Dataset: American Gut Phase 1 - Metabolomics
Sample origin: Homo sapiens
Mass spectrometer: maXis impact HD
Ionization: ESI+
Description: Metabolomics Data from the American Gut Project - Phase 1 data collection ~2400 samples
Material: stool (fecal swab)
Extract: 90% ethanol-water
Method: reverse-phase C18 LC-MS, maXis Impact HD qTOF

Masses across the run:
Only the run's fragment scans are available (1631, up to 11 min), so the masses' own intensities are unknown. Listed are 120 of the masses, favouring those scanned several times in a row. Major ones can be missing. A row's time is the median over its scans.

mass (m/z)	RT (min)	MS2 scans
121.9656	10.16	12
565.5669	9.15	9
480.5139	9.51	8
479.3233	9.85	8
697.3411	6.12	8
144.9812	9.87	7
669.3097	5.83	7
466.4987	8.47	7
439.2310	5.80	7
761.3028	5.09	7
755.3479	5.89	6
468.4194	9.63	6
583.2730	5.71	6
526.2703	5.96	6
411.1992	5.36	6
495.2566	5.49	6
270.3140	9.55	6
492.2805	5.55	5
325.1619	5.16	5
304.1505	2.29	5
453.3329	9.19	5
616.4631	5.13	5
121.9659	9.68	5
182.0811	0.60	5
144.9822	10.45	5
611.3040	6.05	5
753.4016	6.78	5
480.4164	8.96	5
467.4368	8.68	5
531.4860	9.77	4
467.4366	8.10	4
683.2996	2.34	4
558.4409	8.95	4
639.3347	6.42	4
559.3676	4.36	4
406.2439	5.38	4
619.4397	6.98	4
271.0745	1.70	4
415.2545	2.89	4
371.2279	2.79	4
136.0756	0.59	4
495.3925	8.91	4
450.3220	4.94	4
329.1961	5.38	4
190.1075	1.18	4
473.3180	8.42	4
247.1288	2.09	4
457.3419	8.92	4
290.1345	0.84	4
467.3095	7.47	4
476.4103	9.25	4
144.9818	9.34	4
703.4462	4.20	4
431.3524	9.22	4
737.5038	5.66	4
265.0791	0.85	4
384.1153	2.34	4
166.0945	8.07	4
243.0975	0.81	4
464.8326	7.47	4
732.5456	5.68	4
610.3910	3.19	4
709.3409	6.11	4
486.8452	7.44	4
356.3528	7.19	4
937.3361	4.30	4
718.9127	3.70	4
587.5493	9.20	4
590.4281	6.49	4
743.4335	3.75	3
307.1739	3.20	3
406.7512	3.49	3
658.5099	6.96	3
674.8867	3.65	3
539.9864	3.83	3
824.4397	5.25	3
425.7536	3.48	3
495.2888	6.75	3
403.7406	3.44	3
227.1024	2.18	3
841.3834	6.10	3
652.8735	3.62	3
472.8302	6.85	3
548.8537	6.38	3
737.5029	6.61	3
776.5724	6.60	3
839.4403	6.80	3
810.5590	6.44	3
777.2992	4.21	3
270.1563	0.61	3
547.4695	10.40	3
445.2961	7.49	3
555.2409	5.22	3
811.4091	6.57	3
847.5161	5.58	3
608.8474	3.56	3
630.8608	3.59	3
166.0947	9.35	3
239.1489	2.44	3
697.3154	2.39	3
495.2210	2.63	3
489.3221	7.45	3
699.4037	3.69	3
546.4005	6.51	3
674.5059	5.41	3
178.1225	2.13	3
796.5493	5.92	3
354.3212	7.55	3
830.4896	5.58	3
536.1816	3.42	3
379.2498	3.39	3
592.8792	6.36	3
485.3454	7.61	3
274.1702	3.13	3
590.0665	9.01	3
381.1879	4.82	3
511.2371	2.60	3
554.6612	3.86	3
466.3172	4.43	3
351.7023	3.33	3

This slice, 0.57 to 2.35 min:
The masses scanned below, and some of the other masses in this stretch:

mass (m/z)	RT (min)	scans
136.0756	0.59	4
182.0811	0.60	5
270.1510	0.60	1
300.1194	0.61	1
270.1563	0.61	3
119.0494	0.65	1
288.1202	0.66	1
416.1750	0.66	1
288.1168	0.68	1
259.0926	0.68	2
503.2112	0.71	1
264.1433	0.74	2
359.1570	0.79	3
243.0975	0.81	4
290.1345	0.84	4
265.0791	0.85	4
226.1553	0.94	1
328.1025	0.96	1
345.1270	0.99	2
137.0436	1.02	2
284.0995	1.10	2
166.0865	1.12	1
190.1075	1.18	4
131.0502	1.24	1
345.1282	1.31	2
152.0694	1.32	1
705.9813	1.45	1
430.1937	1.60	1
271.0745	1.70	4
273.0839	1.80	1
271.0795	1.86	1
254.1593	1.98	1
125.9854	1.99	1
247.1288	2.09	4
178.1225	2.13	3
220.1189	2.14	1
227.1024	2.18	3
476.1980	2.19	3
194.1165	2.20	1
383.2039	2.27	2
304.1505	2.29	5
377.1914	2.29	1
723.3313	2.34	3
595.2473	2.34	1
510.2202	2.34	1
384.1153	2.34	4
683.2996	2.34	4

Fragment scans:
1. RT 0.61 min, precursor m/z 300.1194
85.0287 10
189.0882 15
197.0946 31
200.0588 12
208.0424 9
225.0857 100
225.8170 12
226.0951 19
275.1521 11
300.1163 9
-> Neutral losses: C2H5NO2 to 225.0857. Small ions: 85.0287 C4H5O2+. Formula: undetermined. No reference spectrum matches.

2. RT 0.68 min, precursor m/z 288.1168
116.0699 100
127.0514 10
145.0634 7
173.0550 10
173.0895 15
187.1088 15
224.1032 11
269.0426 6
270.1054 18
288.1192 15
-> Neutral losses: H2O to 270.1054. Small ions: 173.0550 C6H9N2O4+, 116.0699 C5H10NO2+. Formula: undetermined. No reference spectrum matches.

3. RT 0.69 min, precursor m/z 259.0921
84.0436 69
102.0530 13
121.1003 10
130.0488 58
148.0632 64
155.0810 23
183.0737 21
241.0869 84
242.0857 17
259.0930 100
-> Ion formula C10H15N2O6+; adduct and structure open. Class: Carboxylic acids and derivatives.
Peak formulas, by exact mass: 259.0930 = C10H15N2O6+ (precursor) | 155.0810 = C7H11N2O2+ | 148.0632 = C8H8N2O+• | 130.0488 = C5H8NO3+ | 121.1003 = C9H13+ | 84.0436 = C4H6NO+

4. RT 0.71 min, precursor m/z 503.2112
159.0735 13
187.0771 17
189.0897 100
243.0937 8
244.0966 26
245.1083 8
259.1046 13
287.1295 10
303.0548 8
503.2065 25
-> Formula: undetermined. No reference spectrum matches.

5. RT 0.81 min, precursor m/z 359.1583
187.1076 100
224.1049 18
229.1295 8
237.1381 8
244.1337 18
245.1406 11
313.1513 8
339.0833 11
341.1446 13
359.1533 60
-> Tentative formulas, best first: C17H24N2NaO5+ 0.12. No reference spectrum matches.

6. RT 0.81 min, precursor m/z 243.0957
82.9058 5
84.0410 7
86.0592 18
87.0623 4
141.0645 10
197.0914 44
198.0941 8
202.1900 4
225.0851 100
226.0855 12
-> Neutral losses: H2O to 225.0851. Small ions: 86.0592 C4H8NO+. Formula: undetermined. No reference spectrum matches.

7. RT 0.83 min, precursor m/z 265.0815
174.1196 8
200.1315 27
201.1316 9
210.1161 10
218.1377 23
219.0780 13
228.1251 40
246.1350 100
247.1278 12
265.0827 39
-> Best ion formula, uncertain: C12H13N2O5+. This spectrum alone may not be enough to confirm it. Much of the strong signal is not assigned to this ion.

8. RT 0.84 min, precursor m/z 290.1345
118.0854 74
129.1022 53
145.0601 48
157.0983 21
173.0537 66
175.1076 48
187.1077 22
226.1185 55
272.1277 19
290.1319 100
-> Neutral losses: CH2O2 + H2O to 226.1185. Small ions: 145.0601 C5H9N2O3+, 129.1022 C6H13N2O+, 118.0854 C5H12NO2+. Formula: undetermined. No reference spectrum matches.

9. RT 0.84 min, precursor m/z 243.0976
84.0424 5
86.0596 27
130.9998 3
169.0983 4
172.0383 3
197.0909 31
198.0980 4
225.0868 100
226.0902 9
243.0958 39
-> Best ion formula, uncertain: C10H15N2O5+. Another ion of the same compound would help confirm this.
Peak formulas, by exact mass: 243.0958 = C10H15N2O5+ (precursor) | 225.0868 = C10H13N2O4+ (loss of H2O) | 197.0909 = C9H13N2O3+ (loss of CH2O2) | 86.0596 = C4H8NO+

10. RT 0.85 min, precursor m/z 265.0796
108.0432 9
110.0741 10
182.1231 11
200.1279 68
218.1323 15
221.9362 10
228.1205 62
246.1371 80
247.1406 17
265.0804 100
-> Ion formula C10H14N2NaO5+; adduct and structure open. Another ion of the same compound would help confirm this. Much of the strong signal is not assigned to this ion.

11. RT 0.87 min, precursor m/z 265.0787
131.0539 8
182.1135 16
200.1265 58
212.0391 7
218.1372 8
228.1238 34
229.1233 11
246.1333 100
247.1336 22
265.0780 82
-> Ion formula C10H14N2NaO5+; adduct and structure open. Another ion of the same compound would help confirm this. Much of the strong signal is not assigned to this ion.

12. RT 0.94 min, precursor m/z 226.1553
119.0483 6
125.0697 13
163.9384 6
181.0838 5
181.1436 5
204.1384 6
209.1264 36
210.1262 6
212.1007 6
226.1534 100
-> Ion formula C11H20N3O2+; adduct and structure open. This scan alone may not settle the call.

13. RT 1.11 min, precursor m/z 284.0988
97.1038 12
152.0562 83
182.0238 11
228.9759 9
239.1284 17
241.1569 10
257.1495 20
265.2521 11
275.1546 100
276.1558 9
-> Neutral losses: C5H8O4 to 152.0562. Formula: undetermined. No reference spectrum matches.

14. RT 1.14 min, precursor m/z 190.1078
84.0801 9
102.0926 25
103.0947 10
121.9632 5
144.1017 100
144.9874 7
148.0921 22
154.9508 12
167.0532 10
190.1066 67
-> Best ion formula, uncertain: C8H16NO4+. This scan alone may not settle the call.
Peak formulas, by exact mass: 190.1066 = C8H16NO4+ (precursor) | 144.1017 = C7H14NO2+ (loss of CH2O2) | 84.0801 = C5H10N+

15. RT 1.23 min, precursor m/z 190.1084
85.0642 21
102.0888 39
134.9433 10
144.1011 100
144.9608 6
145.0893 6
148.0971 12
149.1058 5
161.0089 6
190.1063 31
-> Neutral losses: C2H2O to 148.0971. Small ions: 148.0971 C6H14NO3+. Formula: undetermined. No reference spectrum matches.

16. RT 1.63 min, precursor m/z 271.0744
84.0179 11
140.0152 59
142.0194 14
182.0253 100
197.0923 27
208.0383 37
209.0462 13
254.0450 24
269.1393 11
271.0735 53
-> Best ion formula, uncertain: C11H15N2O4S+. This scan alone may not settle the call.

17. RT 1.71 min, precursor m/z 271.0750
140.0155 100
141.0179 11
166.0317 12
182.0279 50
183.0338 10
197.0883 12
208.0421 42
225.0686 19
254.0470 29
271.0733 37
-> Likely 3-(Cystein-S-yl)paracetamol, CC(=O)Nc1ccc(O)c(SCC(N)C(=O)O)c1 (C11H14N2O4S, [M+H]+).
Structure candidates for C11H14N2O4S [M+H]+, most likely first: 3-(Cystein-S-yl)paracetamol, CC(=O)Nc1ccc(O)c(SCC(N)C(=O)O)c1 (0.75) | other (0.25)
Peak formulas, by exact mass: 271.0733 = C11H15N2O4S+ (precursor) | 254.0470 = C11H12NO4S+ (loss of NH3) | 225.0686 = C10H13N2O2S+ (loss of CH2O2) | 208.0421 = C10H10NO2S+ (loss of CH5NO2) | 166.0317 = C8H8NOS+ | 140.0155 = C6H6NOS+

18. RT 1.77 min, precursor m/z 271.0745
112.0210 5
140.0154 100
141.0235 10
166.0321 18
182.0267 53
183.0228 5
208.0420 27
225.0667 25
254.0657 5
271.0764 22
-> Likely 3-(Cystein-S-yl)paracetamol, CC(=O)Nc1ccc(O)c(SCC(N)C(=O)O)c1 (C11H14N2O4S, [M+H]+). Class: Carboxylic acids and derivatives.
Structure candidates for C11H14N2O4S [M+H]+, most likely first: 3-(Cystein-S-yl)paracetamol, CC(=O)Nc1ccc(O)c(SCC(N)C(=O)O)c1 (0.72) | CC(=O)Nc1ccc(O)cc1SCC(N)C(=O)O (0.04) | other (0.24)
Peak formulas, by exact mass: 271.0764 = C11H15N2O4S+ (precursor) | 208.0420 = C10H10NO2S+ (loss of CH5NO2) | 183.0228 = C7H7N2O2S+ (loss of C4H8O2) | 182.0267 = C8H8NO2S+ from *Sc1cc(NC(C)=O)ccc1O | 166.0321 = C8H8NOS+ | 140.0154 = C6H6NOS+ | 112.0210 = C5H6NS+

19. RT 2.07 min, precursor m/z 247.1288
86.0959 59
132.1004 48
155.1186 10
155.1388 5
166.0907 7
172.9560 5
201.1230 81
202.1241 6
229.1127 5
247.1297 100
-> Likely formula C10H18N2O5 ([M+H]+, ion C10H19N2O5+). Class: Carboxylic acids and derivatives. This scan alone may not settle the call.
Structure candidates for C10H18N2O5 [M+H]+, most likely first: aspartylleucine, CC(C)CC(NC(=O)C(N)CC(=O)O)C(=O)O (0.06) | Leu-Asp, CC(C)CC(N)C(=O)NC(CC(=O)O)C(=O)O (0.05) | Asp-Ile, CCC(C)C(NC(=O)C(N)CC(=O)O)C(=O)O (0.04) | beta-Aspartylleucine, CC(C)CC(NC(=O)CC(N)C(=O)O)C(=O)O (0.03) | other (0.82)
Peak formulas, by exact mass: 247.1297 = C10H19N2O5+ (precursor) | 201.1230 = C9H17N2O3+ (loss of CH2O2) | 86.0959 = C5H12N+

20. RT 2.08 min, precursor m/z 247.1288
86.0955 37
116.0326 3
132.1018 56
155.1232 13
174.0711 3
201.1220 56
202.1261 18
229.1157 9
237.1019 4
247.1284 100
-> Likely formula C10H18N2O5 ([M+H]+, ion C10H19N2O5+). Class: Carboxylic acids and derivatives. This scan alone may not settle the call.
Structure candidates for C10H18N2O5 [M+H]+, most likely first: aspartylleucine, CC(C)CC(NC(=O)C(N)CC(=O)O)C(=O)O (0.06) | Leu-Asp, CC(C)CC(N)C(=O)NC(CC(=O)O)C(=O)O (0.05) | Asp-Ile, CCC(C)C(NC(=O)C(N)CC(=O)O)C(=O)O (0.04) | beta-Aspartylleucine, CC(C)CC(NC(=O)CC(N)C(=O)O)C(=O)O (0.03) | other (0.82)
Peak formulas, by exact mass: 247.1284 = C10H19N2O5+ (precursor) | 201.1220 = C9H17N2O3+ (loss of CH2O2) | 132.1018 = C6H14NO2+ | 86.0955 = C5H12N+

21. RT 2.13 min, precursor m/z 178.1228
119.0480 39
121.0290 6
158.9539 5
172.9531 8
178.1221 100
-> Best ion formula, uncertain: C11H16NO+.
Peak formulas, by exact mass: 178.1221 = C11H16NO+ (precursor) | 119.0480 = C8H7O+ (loss of C3H9N)

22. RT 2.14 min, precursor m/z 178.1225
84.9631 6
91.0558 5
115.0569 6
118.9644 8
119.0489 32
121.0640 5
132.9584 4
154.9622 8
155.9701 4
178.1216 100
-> Ion formula C11H16NO+; adduct and structure open.

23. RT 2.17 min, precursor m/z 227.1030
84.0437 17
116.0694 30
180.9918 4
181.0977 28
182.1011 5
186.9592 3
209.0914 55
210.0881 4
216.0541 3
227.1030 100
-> [M+H]+ of C10H14N2O4; a weak lead is Cyclo(Pro-Glu), O=C(O)CCC1NC(=O)C2CCCN2C1=O or something close to it. This scan alone may not settle the call.
Peak formulas, by exact mass: 227.1030 = C10H15N2O4+ (precursor) | 209.0914 = C10H13N2O3+ (loss of H2O) | 181.0977 = C9H13N2O2+ (loss of CH2O2) | 116.0694 = C5H10NO2+ | 84.0437 = C4H6NO+

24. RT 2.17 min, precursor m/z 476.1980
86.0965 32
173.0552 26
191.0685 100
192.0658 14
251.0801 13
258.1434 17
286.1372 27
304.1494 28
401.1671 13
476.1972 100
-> Neutral losses: C2H5NO2 to 401.1671. Small ions: 173.0552 C6H9N2O4+, 86.0965 C5H12N+. Tentative formulas, best first: C27H27FN3O4+ 0.08. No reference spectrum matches.

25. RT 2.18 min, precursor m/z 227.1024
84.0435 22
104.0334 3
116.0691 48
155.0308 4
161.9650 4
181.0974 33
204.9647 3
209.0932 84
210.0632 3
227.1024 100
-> Ion formula C10H15N2O4+; adduct and structure open. This scan alone may not settle the call.

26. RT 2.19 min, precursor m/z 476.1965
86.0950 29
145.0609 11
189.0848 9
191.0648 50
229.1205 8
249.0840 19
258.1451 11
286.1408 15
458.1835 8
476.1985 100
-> Neutral losses: H2O to 458.1835. Formula: undetermined. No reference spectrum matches.

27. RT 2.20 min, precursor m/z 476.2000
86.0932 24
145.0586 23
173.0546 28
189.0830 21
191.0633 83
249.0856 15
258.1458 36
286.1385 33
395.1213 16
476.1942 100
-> Small ions: 173.0546 C6H9N2O4+. Formula: undetermined. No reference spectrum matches.

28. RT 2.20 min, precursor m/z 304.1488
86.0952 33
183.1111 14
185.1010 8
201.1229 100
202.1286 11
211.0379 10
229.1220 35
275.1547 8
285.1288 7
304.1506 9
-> Best ion formula, uncertain: C12H22N3O6+. This scan alone may not settle the call.

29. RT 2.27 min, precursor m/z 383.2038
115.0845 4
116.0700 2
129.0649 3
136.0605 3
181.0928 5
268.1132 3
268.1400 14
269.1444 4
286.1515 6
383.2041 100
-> Small ions: 129.0649 C5H9N2O2+, 116.0700 C5H10NO2+. Formula: undetermined. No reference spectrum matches.

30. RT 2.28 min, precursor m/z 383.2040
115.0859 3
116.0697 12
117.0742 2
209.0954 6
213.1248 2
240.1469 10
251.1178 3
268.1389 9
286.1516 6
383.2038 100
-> Small ions: 116.0697 C5H10NO2+, 115.0859 C5H11N2O+. Formula: undetermined. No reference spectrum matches.

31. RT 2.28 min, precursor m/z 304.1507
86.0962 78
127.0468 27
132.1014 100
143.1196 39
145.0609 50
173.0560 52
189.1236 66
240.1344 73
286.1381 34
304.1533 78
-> Neutral losses: CH2O2 + H2O to 240.1344. Tentative formulas, best first: C12H22N3O6+ 0.90. If right, neutral C12H21N3O6, [M+H]+. If C12H22N3O6+: assigned ions: 286.1381 C12H20N3O5+, 240.1344 C11H18N3O3+, 189.1236 C8H17N2O3+, 173.0560 C6H9N2O4+, 145.0609 C5H9N2O3+, 132.1014 C6H14NO2+, 86.0962 C5H12N+. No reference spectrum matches. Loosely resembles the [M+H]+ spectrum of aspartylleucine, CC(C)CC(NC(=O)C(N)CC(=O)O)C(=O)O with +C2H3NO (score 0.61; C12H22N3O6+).

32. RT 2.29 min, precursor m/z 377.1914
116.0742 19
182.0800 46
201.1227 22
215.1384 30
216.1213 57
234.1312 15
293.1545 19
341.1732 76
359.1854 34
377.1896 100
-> Best ion formula, uncertain: C16H29N2O8+. This spectrum alone may not be enough to confirm it.

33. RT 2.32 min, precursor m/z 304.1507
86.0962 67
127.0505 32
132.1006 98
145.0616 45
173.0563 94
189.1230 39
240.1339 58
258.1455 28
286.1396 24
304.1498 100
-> Likely formula C12H21N3O6 ([M+H]+, ion C12H22N3O6+). Class: Polypeptides.
Structure candidates for C12H21N3O6 [M+H]+, most likely first: Asp-Gly-Leu, CC(C)CC(NC(=O)CNC(=O)C(N)CC(=O)O)C(=O)O (0.16) | Asp-Gly-Ile, CCC(C)C(NC(=O)CNC(=O)C(N)CC(=O)O)C(=O)O (0.09) | other (0.75)
Peak formulas, by exact mass: 304.1498 = C12H22N3O6+ (precursor) | 286.1396 = C12H20N3O5+ (loss of H2O) | 258.1455 = C11H20N3O4+ (loss of CH2O2) | 240.1339 = C11H18N3O3+ (loss of CH2O2 + H2O) | 189.1230 = C8H17N2O3+ | 173.0563 = C6H9N2O4+ | 127.0505 = C5H7N2O2+ | 86.0962 = C5H12N+

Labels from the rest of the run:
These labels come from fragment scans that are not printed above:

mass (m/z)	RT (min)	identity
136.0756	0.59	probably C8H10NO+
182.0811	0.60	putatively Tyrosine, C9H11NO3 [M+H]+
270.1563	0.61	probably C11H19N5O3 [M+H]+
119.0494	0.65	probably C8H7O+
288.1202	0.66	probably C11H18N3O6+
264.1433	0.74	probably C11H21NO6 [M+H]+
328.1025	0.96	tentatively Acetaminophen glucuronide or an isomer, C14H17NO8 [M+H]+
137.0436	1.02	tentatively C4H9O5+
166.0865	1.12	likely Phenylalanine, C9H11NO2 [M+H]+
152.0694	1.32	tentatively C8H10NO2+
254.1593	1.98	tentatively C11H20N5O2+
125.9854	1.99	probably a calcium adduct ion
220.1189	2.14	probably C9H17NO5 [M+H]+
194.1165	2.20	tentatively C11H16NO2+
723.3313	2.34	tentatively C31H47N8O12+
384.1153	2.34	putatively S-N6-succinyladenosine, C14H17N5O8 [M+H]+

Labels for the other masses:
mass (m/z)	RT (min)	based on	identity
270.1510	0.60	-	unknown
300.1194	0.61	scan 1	unknown
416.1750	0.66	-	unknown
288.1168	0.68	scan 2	unknown
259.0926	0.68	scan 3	C10H15N2O6+
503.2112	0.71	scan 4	unknown
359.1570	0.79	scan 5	unknown
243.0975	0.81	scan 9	tentatively C10H15N2O5+
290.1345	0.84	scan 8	unknown
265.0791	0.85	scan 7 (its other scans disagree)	tentatively C12H13N2O5+ (the spectrum may be mixed)
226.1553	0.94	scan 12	probably C11H20N3O2+
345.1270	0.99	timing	probably [M+NH4]+ of the molecule that gives 328.1025 (tentatively Acetaminophen glucuronide or an isomer)
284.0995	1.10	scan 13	unknown
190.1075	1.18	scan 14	tentatively C8H16NO4+
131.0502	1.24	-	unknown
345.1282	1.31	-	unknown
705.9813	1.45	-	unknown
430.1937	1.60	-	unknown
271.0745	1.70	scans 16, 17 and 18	likely 3-(Cystein-S-yl)paracetamol, C11H14N2O4S [M+H]+
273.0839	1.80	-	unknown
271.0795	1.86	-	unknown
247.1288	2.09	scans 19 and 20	probably C10H18N2O5 [M+H]+
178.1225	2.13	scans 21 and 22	tentatively C11H16NO+
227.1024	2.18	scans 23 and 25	tentatively Cyclo(Pro-Glu) or an isomer, C10H14N2O4 [M+H]+
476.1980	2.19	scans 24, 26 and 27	unknown
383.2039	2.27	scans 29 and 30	unknown
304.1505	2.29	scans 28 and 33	probably C12H21N3O6 [M+H]+
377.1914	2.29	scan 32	tentatively C16H29N2O8+
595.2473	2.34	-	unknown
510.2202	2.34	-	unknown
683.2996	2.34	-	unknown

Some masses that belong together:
- At 0.96 min, 2 masses probably come from one molecule, tentatively Acetaminophen glucuronide or an isomer (C14H17NO8): 328.1025 [M+H]+ and 345.1270 [M+NH4]+.